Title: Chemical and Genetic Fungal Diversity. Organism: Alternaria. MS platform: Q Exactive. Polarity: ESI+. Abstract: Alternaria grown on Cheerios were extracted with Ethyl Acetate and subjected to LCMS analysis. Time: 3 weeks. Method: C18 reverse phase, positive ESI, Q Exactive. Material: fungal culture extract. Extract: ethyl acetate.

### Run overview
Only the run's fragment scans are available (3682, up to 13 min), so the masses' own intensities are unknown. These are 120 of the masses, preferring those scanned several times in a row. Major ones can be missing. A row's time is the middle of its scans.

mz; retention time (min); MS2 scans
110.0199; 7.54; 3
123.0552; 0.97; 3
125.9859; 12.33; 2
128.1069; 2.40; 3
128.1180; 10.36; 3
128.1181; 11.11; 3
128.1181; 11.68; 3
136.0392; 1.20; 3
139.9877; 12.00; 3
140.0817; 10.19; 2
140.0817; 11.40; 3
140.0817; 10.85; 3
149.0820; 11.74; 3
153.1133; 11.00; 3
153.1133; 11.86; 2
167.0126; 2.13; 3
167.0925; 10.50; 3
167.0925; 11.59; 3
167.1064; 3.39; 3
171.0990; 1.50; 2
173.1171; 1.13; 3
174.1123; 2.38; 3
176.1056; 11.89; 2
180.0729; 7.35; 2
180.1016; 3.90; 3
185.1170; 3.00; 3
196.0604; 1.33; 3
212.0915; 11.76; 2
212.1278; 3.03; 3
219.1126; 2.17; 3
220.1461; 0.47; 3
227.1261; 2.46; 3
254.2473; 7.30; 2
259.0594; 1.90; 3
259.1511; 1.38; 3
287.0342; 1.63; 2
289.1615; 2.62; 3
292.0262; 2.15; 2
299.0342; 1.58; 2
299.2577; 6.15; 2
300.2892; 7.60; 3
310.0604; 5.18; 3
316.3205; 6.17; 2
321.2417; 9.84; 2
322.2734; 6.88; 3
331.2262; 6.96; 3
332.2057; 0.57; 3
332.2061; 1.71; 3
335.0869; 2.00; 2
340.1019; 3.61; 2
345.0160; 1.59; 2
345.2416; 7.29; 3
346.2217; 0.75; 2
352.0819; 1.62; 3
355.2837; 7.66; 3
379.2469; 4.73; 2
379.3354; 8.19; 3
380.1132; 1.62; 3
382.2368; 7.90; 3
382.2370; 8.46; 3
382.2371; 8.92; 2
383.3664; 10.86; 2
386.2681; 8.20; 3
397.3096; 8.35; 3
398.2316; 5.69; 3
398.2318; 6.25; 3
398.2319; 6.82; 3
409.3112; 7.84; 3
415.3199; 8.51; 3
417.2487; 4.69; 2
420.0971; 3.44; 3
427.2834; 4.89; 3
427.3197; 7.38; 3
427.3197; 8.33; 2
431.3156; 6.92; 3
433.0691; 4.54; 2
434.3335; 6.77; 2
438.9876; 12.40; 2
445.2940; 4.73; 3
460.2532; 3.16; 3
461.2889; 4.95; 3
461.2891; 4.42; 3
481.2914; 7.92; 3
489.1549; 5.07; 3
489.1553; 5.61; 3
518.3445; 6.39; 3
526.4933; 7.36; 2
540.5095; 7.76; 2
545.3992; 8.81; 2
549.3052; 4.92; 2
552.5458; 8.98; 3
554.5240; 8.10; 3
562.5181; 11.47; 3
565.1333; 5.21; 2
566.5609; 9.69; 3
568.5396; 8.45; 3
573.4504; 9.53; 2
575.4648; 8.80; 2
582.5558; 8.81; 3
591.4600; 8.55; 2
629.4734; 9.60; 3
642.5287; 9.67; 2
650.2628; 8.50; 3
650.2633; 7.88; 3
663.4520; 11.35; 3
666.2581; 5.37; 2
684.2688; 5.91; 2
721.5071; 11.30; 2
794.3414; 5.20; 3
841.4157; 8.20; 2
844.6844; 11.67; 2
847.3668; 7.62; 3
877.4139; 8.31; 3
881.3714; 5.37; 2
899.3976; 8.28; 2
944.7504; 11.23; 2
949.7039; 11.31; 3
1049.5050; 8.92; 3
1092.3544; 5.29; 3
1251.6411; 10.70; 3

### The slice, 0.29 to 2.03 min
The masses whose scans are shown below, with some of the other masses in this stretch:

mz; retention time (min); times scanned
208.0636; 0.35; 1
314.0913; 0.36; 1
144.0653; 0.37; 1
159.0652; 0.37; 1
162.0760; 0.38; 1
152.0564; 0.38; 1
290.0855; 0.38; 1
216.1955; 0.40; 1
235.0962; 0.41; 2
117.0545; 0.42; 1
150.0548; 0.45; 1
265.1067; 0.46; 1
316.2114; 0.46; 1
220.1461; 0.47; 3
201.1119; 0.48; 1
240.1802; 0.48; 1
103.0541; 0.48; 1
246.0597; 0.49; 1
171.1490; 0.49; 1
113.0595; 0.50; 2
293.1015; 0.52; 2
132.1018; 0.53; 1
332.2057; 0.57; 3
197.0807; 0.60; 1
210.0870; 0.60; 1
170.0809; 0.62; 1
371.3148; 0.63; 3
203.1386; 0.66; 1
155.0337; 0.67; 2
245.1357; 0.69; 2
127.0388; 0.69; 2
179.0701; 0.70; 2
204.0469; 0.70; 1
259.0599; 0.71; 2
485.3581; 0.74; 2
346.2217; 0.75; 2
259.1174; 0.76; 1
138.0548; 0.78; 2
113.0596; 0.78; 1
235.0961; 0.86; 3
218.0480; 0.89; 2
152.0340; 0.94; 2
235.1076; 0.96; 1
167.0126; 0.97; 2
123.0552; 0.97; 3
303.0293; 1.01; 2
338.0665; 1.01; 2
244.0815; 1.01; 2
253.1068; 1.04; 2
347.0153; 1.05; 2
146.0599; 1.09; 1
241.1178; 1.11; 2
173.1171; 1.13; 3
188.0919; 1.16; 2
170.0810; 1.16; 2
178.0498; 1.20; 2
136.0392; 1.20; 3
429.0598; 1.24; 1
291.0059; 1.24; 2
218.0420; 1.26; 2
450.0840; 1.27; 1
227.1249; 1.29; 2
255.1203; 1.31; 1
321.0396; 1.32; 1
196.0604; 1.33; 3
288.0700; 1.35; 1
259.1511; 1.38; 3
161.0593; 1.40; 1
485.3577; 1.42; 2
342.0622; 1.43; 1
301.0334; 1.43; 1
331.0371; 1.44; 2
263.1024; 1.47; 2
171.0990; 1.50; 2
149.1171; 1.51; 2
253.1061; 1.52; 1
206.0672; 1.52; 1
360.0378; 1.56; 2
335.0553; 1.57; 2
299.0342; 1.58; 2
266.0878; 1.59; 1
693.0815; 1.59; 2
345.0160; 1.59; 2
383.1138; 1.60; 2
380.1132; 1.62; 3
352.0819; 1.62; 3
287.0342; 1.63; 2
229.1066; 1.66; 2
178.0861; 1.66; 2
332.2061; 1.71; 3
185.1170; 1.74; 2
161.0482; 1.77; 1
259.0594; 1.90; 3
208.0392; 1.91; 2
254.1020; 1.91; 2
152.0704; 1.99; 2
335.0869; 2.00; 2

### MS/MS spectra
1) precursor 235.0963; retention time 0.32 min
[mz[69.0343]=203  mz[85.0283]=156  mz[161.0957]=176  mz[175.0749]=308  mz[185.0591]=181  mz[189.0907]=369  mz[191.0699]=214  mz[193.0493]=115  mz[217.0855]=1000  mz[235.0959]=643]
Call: C13H15O4+; most likely C13H14O4 as [M+H]+. No structure assigned.
Assigned peaks:
  m/z 235.0959 C13H15O4+ (precursor)
  m/z 217.0855 C13H13O3+ (loss of H2O)
  m/z 193.0493 C10H9O4+ (loss of C3H6)
  m/z 191.0699 C11H11O3+ (loss of C2H4O)
  m/z 189.0907 C12H13O2+ (loss of CH2O2)
  m/z 185.0591 C12H9O2+
  m/z 175.0749 C11H11O2+ (loss of C2H4O2)
  m/z 161.0957 C11H13O+ (loss of C2H2O3)
  m/z 85.0283 C4H5O2+
  m/z 69.0343 C4H5O+

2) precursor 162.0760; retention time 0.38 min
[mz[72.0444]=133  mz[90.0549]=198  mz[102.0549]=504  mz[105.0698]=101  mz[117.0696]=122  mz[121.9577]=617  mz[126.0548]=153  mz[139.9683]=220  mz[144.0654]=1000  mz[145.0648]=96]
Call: C6H12NO4+; most likely C6H11NO4 as [M+H]+. No structure assigned.
Assigned peaks:
  m/z 144.0654 C6H10NO3+ (loss of H2O)
  m/z 126.0548 C6H8NO2+ (loss of 2 H2O)
  m/z 102.0549 C4H8NO2+ (loss of C2H4O2)
  m/z 90.0549 C3H8NO2+ (loss of C3H4O2)
  m/z 72.0444 C3H6NO+ (loss of C3H6O3)

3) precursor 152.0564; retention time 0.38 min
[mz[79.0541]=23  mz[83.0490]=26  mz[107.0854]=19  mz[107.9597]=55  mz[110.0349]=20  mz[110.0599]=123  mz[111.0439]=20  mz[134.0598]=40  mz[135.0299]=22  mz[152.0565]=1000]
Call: Best ion formula, uncertain: C5H6N5O+.

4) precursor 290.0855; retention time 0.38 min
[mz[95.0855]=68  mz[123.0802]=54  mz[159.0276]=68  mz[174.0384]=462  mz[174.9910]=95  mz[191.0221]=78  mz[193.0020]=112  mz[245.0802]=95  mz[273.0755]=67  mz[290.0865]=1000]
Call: Best ion formula, uncertain: C10H13N5NaO4+.
Assigned peaks:
  m/z 290.0865 C10H13N5NaO4+ (precursor)
  m/z 174.0384 C5H5N5NaO+
  m/z 159.0276 C5H4N4NaO+
  m/z 95.0855 C7H11+
Ranked candidates for C10H13N5O4 [M+Na]+:
  2'-Deoxyguanosine, N=c1nc(O)c2ncn(C3CC(O)C(CO)O3)c2[nH]1 (0.26)
  8-Oxo-2-deoxyadenosine, Nc1ncnc2c1[nH]c(=O)n2C1CC(O)C(CO)O1 (0.06)
  Nc1nc(=O)c2ncn(C3OC(CO)CC3O)c2[nH]1 (0.06)
  none of these (0.62)

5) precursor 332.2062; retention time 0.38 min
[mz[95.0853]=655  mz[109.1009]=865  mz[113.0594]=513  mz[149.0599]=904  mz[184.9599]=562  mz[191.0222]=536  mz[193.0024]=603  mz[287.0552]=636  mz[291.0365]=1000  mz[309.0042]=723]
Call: Best ion formula, uncertain: C16H30NO6+. A better scan would help confirm this.

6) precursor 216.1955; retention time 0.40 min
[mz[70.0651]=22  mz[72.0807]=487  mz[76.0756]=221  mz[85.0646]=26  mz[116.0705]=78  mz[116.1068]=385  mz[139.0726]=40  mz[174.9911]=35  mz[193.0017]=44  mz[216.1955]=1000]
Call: C12H26NO2+; most likely C12H25NO2 as [M+H]+. No structure assigned. A better scan would help confirm this.
Assigned peaks:
  m/z 216.1955 C12H26NO2+ (precursor)
  m/z 116.1068 C6H14NO+
  m/z 116.0705 C5H10NO2+
  m/z 85.0646 C5H9O+
  m/z 76.0756 C3H10NO+
  m/z 72.0807 C4H10N+
  m/z 70.0651 C4H8N+
Ranked candidates:
  1-(2-hydroxypropyl)-2,2,6,6-tetramethylpiperidin-4-ol, CC(O)CN1C(C)(C)CC(O)CC1(C)C as [M+H]+ (0.13)
  1-(3-hydroxypropyl)-2,2,6,6-tetramethylpiperidin-4-ol, CC1(C)CC(O)CC(C)(C)N1CCCO as [M+H]+ (in silico) (0.08)
  CC1(C)CC(O)CC(C)(C)[N+]1(C)CCO as [M]+ (0.03)
  none of these (0.76)

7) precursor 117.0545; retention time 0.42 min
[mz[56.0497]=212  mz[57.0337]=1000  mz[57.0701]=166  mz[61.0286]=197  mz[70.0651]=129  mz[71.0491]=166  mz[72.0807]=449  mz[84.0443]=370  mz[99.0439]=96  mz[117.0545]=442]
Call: Neutral losses: CH2O2 to 71.0491, C2H4O2 to 57.0337. Small ions: 99.0439 C5H7O2+, 71.0491 C4H7O+, 61.0286 C2H5O2+, 57.0701 C4H9+, 57.0337 C3H5O+, 56.0497 C3H6N+. No confident formula. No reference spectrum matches.

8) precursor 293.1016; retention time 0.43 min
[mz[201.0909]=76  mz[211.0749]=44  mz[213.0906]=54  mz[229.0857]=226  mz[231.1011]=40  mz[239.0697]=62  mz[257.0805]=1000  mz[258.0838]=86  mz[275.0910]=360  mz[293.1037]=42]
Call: Putatively Altenuene (C15H16O6, [M+H]+): COc1cc(O)c2c(c1)C1=CC(O)C(O)CC1(C)OC2=O.
Assigned peaks:
  m/z 293.1037 C15H17O6+ (precursor)
  m/z 275.0910 C15H15O5+ (loss of H2O)
  m/z 257.0805 C15H13O4+ (loss of 2 H2O)
  m/z 239.0697 C15H11O3+ (loss of 3 H2O)
  m/z 231.1011 C14H15O3+ (loss of CH2O3)
  m/z 229.0857 C14H13O3+ (loss of CH2O2 + H2O)
  m/z 213.0906 C14H13O2+ (loss of CH4O4)
  m/z 211.0749 C14H11O2+
  m/z 201.0909 C13H13O2+ (loss of C2H4O4)

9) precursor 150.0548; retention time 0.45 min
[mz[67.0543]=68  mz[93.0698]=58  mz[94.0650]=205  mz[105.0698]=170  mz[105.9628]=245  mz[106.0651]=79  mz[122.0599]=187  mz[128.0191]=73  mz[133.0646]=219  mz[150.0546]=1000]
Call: Composition C8H8NO2+; not identified further.

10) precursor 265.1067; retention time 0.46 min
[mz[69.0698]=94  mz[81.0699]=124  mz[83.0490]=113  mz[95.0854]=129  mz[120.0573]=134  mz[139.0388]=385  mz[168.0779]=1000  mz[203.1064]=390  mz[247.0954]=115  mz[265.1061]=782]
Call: Composition C14H17O5+; not identified further.
Assigned peaks:
  m/z 265.1061 C14H17O5+ (precursor)
  m/z 247.0954 C14H15O4+ (loss of H2O)
  m/z 203.1064 C13H15O2+ (loss of CH2O3)
  m/z 168.0779 C9H12O3+•
  m/z 139.0388 C7H7O3+
  m/z 120.0573 C8H8O+•
  m/z 95.0854 C7H11+
  m/z 83.0490 C5H7O+
  m/z 81.0699 C6H9+
  m/z 69.0698 C5H9+

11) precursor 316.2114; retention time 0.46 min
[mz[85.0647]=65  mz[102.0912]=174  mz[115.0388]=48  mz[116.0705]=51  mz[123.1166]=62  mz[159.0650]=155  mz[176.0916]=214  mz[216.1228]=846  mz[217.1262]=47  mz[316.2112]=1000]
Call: Tentatively COC(=O)CCC(=O)OCCN1C(C)(C)CC(O)CC1(C)C (C16H29NO5, [M+H]+).
Assigned peaks:
  m/z 316.2112 C16H30NO5+ (precursor)
  m/z 216.1228 C10H18NO4+
  m/z 176.0916 C7H14NO4+
  m/z 159.0650 C7H11O4+
  m/z 123.1166 C9H15+
  m/z 116.0705 C5H10NO2+
  m/z 115.0388 C5H7O3+
  m/z 102.0912 C5H12NO+
  m/z 85.0647 C5H9O+
Ranked candidates for C16H29NO5 [M+H]+:
  COC(=O)CCC(=O)OCCN1C(C)(C)CC(O)CC1(C)C (0.63)
  C=C(CC(=O)OC)OOCCN1C(C)(C)CC(O)CC1(C)C (0.06)
  COC(=O)CCC(=O)OCCN1C(C)(C)CCC(O)C1(C)C (0.03)
  none of these (0.28)

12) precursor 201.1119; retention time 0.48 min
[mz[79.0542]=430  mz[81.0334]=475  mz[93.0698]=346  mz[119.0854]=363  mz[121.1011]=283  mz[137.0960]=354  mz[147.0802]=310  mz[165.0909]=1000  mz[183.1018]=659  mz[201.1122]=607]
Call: Composition C10H17O4+; not identified further.
Assigned peaks:
  m/z 201.1122 C10H17O4+ (precursor)
  m/z 183.1018 C10H15O3+ (loss of H2O)
  m/z 165.0909 C10H13O2+ (loss of 2 H2O)
  m/z 147.0802 C10H11O+ (loss of 3 H2O)
  m/z 137.0960 C9H13O+ (loss of CH2O2 + H2O)
  m/z 119.0854 C9H11+
  m/z 93.0698 C7H9+
  m/z 81.0334 C5H5O+
  m/z 79.0542 C6H7+

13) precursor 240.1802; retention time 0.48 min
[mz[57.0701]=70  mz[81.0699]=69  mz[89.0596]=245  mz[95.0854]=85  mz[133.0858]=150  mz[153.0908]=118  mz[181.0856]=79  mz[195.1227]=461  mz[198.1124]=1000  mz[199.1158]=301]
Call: Best ion formula, uncertain: C10H26NO5+. A better scan would help confirm this. Some main peaks are unassigned, so the spectrum may be mixed.

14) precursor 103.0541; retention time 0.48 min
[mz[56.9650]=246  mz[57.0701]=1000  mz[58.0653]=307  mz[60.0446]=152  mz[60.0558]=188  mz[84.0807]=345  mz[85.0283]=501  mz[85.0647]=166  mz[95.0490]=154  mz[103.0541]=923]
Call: No confident formula. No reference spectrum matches.

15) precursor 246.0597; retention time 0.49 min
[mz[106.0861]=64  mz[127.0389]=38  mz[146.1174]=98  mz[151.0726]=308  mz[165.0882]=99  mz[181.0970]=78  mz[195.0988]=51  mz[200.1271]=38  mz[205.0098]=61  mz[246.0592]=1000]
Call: Best ion formula, uncertain: C8H9N5NaO3+. Another ion of the same compound would help confirm this.

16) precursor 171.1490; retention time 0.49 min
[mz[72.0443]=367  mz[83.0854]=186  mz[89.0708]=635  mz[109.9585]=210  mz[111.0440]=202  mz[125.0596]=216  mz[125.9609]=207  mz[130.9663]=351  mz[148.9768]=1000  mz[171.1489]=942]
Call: Best ion formula, uncertain: C9H19N2O+.

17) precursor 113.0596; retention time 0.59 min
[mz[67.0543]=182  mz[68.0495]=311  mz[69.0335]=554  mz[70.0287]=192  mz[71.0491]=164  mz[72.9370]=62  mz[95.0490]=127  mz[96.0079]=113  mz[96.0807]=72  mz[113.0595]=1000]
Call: Composition C6H9O2+; not identified further.
Assigned peaks:
  m/z 113.0595 C6H9O2+ (precursor)
  m/z 95.0490 C6H7O+ (loss of H2O)
  m/z 71.0491 C4H7O+ (loss of C2H2O)
  m/z 69.0335 C4H5O+ (loss of C2H4O)
  m/z 67.0543 C5H7+ (loss of CH2O2)
Ranked candidates for C6H10O3 [M+H-H2O]+:
  (Hydroxyethyl)methacrylate, C=C(C)C(=O)OCCO (0.14)
  none of these (0.86)

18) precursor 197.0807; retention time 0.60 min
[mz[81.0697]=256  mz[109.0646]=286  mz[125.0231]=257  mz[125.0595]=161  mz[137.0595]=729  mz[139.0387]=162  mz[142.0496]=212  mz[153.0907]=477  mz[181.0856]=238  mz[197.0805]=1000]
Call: C10H13O4+; most likely C10H12O4 as [M+H]+. No structure assigned.
Assigned peaks:
  m/z 197.0805 C10H13O4+ (precursor)
  m/z 153.0907 C9H13O2+ (loss of CO2)
  m/z 139.0387 C7H7O3+ (loss of C3H6O)
  m/z 137.0595 C8H9O2+ (loss of C2H4O2)
  m/z 125.0595 C7H9O2+ (loss of C3H4O2)
  m/z 125.0231 C6H5O3+ (loss of C4H8O)
  m/z 109.0646 C7H9O+ (loss of C3H4O3)
  m/z 81.0697 C6H9+

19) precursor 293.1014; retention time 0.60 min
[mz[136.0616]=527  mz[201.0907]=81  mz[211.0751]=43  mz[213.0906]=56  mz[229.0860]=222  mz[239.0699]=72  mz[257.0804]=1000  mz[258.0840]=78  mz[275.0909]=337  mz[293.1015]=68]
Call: Composition C15H17O6+; not identified further.
Assigned peaks:
  m/z 293.1015 C15H17O6+ (precursor)
  m/z 275.0909 C15H15O5+ (loss of H2O)
  m/z 257.0804 C15H13O4+ (loss of 2 H2O)
  m/z 239.0699 C15H11O3+ (loss of 3 H2O)
  m/z 229.0860 C14H13O3+ (loss of CH2O2 + H2O)
  m/z 213.0906 C14H13O2+ (loss of CH4O4)
  m/z 211.0751 C14H11O2+
  m/z 201.0907 C13H13O2+ (loss of C2H4O4)

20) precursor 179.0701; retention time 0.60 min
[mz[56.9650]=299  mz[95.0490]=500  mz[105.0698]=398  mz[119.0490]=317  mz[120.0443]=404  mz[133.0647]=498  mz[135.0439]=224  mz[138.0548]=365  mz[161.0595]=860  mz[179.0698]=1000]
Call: C10H11O3+; most likely C10H10O3 as [M+H]+. No structure assigned.
Assigned peaks:
  m/z 179.0698 C10H11O3+ (precursor)
  m/z 161.0595 C10H9O2+ (loss of H2O)
  m/z 135.0439 C8H7O2+ (loss of C2H4O)
  m/z 133.0647 C9H9O+ (loss of CH2O2)
  m/z 119.0490 C8H7O+ (loss of C2H4O2)
  m/z 105.0698 C8H9+ (loss of C2H2O3)
  m/z 95.0490 C6H7O+ (loss of C4H4O2)

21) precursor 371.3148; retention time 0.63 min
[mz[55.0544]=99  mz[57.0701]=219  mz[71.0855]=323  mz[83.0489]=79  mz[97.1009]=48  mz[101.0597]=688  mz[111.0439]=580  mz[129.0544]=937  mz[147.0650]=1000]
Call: [M+H]+, C22H42O4, CCCCC(CC)COC(=O)CCCCC(=O)OCC(CC)CCCC, Di(2-ethylhexyl) adipate [level 2] Regioisomers cannot be ruled out by MS2.
Assigned peaks:
  m/z 147.0650 C6H11O4+
  m/z 129.0544 C6H9O3+
  m/z 111.0439 C6H7O2+
  m/z 101.0597 C5H9O2+
  m/z 83.0489 C5H7O+
  m/z 71.0855 C5H11+
  m/z 57.0701 C4H9+
  m/z 55.0544 C4H7+

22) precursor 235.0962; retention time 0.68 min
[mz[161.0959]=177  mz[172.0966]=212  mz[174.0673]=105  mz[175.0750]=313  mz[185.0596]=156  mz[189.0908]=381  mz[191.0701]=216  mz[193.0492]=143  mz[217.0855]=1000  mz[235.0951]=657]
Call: C13H15O4+; most likely C13H14O4 as [M+H]+. No structure assigned.
Assigned peaks:
  m/z 235.0951 C13H15O4+ (precursor)
  m/z 217.0855 C13H13O3+ (loss of H2O)
  m/z 193.0492 C10H9O4+ (loss of C3H6)
  m/z 191.0701 C11H11O3+ (loss of C2H4O)
  m/z 189.0908 C12H13O2+ (loss of CH2O2)
  m/z 185.0596 C12H9O2+
  m/z 175.0750 C11H11O2+ (loss of C2H4O2)
  m/z 174.0673 C11H10O2+•
  m/z 161.0959 C11H13O+ (loss of C2H2O3)

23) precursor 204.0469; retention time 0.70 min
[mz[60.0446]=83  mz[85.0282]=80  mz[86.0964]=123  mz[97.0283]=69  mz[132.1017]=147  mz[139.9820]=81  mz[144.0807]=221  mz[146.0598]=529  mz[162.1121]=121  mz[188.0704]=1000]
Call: Small ions: 144.0807 C10H10N+, 60.0446 C2H6NO+. No confident formula. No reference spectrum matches.

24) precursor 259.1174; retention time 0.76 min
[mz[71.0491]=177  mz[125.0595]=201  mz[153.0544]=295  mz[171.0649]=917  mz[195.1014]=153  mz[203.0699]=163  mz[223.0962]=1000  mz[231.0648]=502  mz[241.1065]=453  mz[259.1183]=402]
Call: Best ion formula, uncertain: C12H19O6+.
Assigned peaks:
  m/z 259.1183 C12H19O6+ (precursor)
  m/z 241.1065 C12H17O5+ (loss of H2O)
  m/z 223.0962 C12H15O4+ (loss of 2 H2O)
  m/z 195.1014 C11H15O3+ (loss of CH2O2 + H2O)
  m/z 171.0649 C8H11O4+ (loss of C4H8O2)
  m/z 153.0544 C8H9O3+
  m/z 125.0595 C7H9O2+
  m/z 71.0491 C4H7O+

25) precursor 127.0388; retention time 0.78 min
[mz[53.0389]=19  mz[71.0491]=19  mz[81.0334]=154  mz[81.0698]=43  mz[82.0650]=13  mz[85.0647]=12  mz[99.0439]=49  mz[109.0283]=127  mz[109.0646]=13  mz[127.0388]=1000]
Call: Composition C6H7O3+; not identified further.
Assigned peaks:
  m/z 127.0388 C6H7O3+ (precursor)
  m/z 109.0283 C6H5O2+ (loss of H2O)
  m/z 99.0439 C5H7O2+ (loss of CO)
  m/z 81.0334 C5H5O+ (loss of CH2O2)
  m/z 71.0491 C4H7O+ (loss of C2O2)
  m/z 53.0389 C4H5+ (loss of C2H2O3)

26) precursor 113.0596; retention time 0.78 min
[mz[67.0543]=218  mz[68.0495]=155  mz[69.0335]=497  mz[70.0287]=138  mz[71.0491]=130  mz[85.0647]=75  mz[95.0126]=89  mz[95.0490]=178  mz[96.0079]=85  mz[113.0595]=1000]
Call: Composition C6H9O2+; not identified further.
Assigned peaks:
  m/z 113.0595 C6H9O2+ (precursor)
  m/z 95.0490 C6H7O+ (loss of H2O)
  m/z 85.0647 C5H9O+ (loss of CO)
  m/z 71.0491 C4H7O+ (loss of C2H2O)
  m/z 69.0335 C4H5O+ (loss of C2H4O)
  m/z 67.0543 C5H7+ (loss of CH2O2)
Ranked candidates for C6H10O3 [M+H-H2O]+:
  (Hydroxyethyl)methacrylate, C=C(C)C(=O)OCCO (0.14)
  none of these (0.86)

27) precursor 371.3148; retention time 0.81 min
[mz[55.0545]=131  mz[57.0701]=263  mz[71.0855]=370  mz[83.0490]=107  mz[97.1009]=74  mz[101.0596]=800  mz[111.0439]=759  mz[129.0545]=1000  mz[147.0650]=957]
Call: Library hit: Di(2-ethylhexyl) adipate; C22H42O4; [M+H]+; C(CCCC(=O)OCC(CC)CCCC)C(=O)OCC(CC)CCCC.
Assigned peaks:
  m/z 147.0650 C6H11O4+
  m/z 129.0545 C6H9O3+
  m/z 111.0439 C6H7O2+
  m/z 101.0596 C5H9O2+
  m/z 83.0490 C5H7O+
  m/z 71.0855 C5H11+
  m/z 57.0701 C4H9+
  m/z 55.0545 C4H7+

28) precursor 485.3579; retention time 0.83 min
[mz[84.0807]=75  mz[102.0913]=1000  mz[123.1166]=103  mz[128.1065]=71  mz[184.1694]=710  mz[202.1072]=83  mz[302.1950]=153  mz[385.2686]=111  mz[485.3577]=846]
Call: C26H49N2O6+; most likely C26H48N2O6 as [M+H]+. No structure assigned.
Assigned peaks:
  m/z 485.3577 C26H49N2O6+ (precursor)
  m/z 385.2686 C20H37N2O5+
  m/z 302.1950 C15H28NO5+
  m/z 202.1072 C9H16NO4+
  m/z 184.1694 C11H22NO+
  m/z 128.1065 C7H14NO+
  m/z 123.1166 C9H15+
  m/z 102.0913 C5H12NO+
  m/z 84.0807 C5H10N+
Ranked candidates for C26H48N2O6 [M+H]+:
  CC1(C)CC(OC(=O)CCC(=O)OC2CC(C)(C)N(CCO)C(C)(C)C2)CC(C)(C)N1CCO (0.49)
  CCON1C(C)(C)CC(OC(=O)CCC(=O)OC2CC(C)(C)N(OCC)C(C)(C)C2)CC1(C)C (0.05)
  none of these (0.46)

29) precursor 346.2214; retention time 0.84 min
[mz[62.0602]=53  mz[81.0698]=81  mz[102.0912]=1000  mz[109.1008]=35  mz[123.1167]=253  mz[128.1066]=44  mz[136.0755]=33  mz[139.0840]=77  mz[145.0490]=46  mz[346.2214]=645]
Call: C17H32NO6+; most likely C17H31NO6 as [M+H]+. No structure assigned.
Assigned peaks:
  m/z 346.2214 C17H32NO6+ (precursor)
  m/z 145.0490 C6H9O4+
  m/z 128.1066 C7H14NO+
  m/z 123.1167 C9H15+
  m/z 102.0912 C5H12NO+
  m/z 81.0698 C6H9+
  m/z 62.0602 C2H8NO+
Ranked candidates for C17H31NO6 [M+H]+:
  CC1(C)CC(OC(=O)CCC(=O)OCCO)CC(C)(C)N1CCO (in silico) (0.16)
  CC1(C)CC(OCCOC(=O)CCC(=O)O)CC(C)(C)N1CCO (in silico) (0.05)
  none of these (0.79)

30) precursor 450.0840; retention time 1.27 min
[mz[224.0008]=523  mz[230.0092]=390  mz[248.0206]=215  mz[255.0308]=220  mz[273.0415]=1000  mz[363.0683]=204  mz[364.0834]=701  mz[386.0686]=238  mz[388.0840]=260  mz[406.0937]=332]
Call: Neutral losses: CO2 to 406.0937, CH2O2 + H2O to 386.0686, C3H2O3 to 364.0834. No confident formula. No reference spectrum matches.

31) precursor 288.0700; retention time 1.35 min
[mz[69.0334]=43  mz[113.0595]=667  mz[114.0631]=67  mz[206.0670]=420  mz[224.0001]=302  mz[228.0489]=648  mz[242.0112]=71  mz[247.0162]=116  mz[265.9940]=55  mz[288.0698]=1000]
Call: Neutral losses: C2H4O2 to 228.0489. Small ions: 113.0595 C6H9O2+, 69.0334 C4H5O+. No confident formula. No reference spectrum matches.

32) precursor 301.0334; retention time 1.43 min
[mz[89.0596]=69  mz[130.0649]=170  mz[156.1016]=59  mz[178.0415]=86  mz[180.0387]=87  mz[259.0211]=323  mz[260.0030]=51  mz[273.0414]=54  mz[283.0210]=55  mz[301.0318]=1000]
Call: Small ions: 89.0596 C4H9O2+. Commonly read as 89.0596 (polyethylene glycol unit), though other structures fit. No confident formula. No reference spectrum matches.

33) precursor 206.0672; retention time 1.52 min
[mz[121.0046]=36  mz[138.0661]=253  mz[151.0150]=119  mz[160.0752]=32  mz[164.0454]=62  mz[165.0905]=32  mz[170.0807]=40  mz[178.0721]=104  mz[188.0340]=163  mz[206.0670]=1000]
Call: Neutral losses: CO to 178.0721. Small ions: 138.0661 C6H8N3O+. No confident formula. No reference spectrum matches.

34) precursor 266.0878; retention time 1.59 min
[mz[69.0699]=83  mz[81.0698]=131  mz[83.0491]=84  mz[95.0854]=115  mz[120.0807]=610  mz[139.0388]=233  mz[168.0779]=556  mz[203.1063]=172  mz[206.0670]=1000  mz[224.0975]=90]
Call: Neutral losses: C2H4O2 to 206.0670. No confident formula. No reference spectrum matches.

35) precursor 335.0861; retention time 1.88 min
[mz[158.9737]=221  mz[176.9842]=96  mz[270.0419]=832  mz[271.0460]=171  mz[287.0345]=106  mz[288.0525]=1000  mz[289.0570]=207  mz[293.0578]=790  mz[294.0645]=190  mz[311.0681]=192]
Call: Likely calcium adduct ion: CaC11H21NO8+.

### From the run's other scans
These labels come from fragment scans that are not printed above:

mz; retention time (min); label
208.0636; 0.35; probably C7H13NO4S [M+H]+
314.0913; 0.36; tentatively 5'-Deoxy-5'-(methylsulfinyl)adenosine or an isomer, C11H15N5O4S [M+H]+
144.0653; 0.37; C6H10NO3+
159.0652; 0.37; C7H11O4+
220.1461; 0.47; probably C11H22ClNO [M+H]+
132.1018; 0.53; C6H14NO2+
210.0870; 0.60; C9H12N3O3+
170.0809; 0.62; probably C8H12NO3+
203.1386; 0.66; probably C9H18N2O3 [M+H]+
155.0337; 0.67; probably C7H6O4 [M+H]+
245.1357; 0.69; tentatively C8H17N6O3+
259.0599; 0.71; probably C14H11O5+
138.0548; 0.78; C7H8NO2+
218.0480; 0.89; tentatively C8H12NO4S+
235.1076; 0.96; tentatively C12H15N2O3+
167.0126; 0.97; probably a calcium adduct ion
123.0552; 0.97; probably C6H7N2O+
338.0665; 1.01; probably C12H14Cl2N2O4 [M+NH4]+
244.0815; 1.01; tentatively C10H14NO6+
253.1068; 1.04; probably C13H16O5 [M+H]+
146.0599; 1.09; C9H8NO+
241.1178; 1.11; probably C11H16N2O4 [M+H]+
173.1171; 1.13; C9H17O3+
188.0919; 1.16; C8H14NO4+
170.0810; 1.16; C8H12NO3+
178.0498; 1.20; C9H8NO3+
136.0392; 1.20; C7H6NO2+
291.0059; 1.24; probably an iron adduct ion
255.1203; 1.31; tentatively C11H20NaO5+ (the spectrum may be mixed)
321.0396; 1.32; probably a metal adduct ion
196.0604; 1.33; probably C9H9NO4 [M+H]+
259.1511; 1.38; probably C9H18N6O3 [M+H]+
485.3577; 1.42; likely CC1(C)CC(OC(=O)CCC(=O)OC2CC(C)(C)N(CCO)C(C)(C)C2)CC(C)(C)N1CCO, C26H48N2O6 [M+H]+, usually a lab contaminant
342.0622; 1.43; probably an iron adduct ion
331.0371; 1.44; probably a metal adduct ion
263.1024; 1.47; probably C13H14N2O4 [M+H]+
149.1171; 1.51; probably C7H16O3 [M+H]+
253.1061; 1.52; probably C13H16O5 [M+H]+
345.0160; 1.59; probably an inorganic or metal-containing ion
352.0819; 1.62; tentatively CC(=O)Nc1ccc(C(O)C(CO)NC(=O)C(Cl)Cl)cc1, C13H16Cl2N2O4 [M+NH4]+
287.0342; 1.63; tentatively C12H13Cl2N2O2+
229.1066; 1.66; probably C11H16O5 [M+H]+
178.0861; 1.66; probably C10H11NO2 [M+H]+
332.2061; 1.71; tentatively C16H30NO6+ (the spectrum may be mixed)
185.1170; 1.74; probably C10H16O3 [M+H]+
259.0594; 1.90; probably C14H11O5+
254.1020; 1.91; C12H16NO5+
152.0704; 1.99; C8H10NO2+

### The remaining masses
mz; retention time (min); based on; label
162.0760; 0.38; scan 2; probably C6H11NO4 [M+H]+
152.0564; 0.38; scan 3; tentatively C5H6N5O+
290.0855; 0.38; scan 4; tentatively C10H13N5NaO4+
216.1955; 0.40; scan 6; probably C12H25NO2 [M+H]+
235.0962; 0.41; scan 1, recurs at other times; probably C13H14O4 [M+H]+ (perhaps background, or a peak's tail)
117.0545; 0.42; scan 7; unknown
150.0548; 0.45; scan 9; probably C8H8NO2+
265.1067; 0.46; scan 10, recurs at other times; C14H17O5+ (perhaps background, or a peak's tail)
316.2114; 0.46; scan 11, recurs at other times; tentatively COC(=O)CCC(=O)OCCN1C(C)(C)CC(O)CC1(C)C, C16H29NO5 [M+H]+, usually a lab contaminant (perhaps background, or a peak's tail)
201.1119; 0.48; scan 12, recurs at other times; C10H17O4+ (perhaps background, or a peak's tail)
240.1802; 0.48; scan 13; tentatively C10H26NO5+ (the spectrum may be mixed)
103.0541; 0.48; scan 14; unknown
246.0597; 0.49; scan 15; tentatively C8H9N5NaO3+
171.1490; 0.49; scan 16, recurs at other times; tentatively C9H19N2O+ (perhaps background, or a peak's tail)
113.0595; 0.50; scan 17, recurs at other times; C6H9O2+ (perhaps background, or a peak's tail)
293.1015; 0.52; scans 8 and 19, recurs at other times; putatively Altenuene, C15H16O6 [M+H]+ (perhaps background, or a peak's tail)
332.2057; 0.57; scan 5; tentatively C16H30NO6+
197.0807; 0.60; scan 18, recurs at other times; probably C10H12O4 [M+H]+ (perhaps background, or a peak's tail)
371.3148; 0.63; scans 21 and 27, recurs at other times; putatively Di(2-ethylhexyl) adipate, C22H42O4 [M+H]+, usually a lab contaminant (perhaps background, or a peak's tail)
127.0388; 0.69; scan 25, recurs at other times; C6H7O3+ (perhaps background, or a peak's tail)
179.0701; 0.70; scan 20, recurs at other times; probably C10H10O3 [M+H]+ (perhaps background, or a peak's tail)
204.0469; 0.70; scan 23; unknown
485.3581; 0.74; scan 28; probably C26H48N2O6 [M+H]+
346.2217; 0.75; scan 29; probably C17H31NO6 [M+H]+
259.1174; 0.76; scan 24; tentatively C12H19O6+
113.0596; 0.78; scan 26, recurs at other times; C6H9O2+ (perhaps background, or a peak's tail)
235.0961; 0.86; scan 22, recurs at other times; probably C13H14O4 [M+H]+ (perhaps background, or a peak's tail)
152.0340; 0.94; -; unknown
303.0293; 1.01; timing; probably [M+H-H2O]+ of the molecule that gives 338.0665 (C12H14Cl2N2O4)
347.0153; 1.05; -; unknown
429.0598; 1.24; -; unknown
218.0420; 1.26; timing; probably [M+Na]+ of the molecule that gives 196.0604 (C9H9NO4)
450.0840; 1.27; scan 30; unknown
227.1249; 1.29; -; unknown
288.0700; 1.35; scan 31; unknown
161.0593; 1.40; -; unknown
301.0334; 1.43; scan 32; unknown
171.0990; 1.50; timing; probably [M+Na]+ of the molecule that gives 149.1171 (C7H16O3)
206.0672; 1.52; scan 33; unknown
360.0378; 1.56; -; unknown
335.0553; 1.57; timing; probably [M+H]+ of the molecule that gives 352.0819 (tentatively CC(=O)Nc1ccc(C(O)C(CO)NC(=O)C(Cl)Cl)cc1)
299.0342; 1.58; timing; probably [M+H-2H2O]+ of the molecule that gives 352.0819 (tentatively CC(=O)Nc1ccc(C(O)C(CO)NC(=O)C(Cl)Cl)cc1)
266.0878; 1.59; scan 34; unknown
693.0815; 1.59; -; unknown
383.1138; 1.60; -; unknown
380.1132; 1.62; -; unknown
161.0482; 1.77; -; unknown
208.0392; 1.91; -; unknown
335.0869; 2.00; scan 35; probably a calcium adduct ion

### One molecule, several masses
- At 1.01 min, 2 masses probably come from one molecule, C12H14Cl2N2O4: 338.0665 [M+NH4]+ and 303.0293 [M+H-H2O]+.
- At 1.33 min, 2 masses probably come from one molecule, C9H9NO4: 196.0604 [M+H]+ and 218.0420 [M+Na]+.
- At 1.51 min, 2 masses probably come from one molecule, C7H16O3: 149.1171 [M+H]+ and 171.0990 [M+Na]+.
- At 1.62 min, 3 masses probably come from one molecule, tentatively CC(=O)Nc1ccc(C(O)C(CO)NC(=O)C(Cl)Cl)cc1 (C13H16Cl2N2O4): 352.0819 [M+NH4]+, 335.0553 [M+H]+ and 299.0342 [M+H-2H2O]+.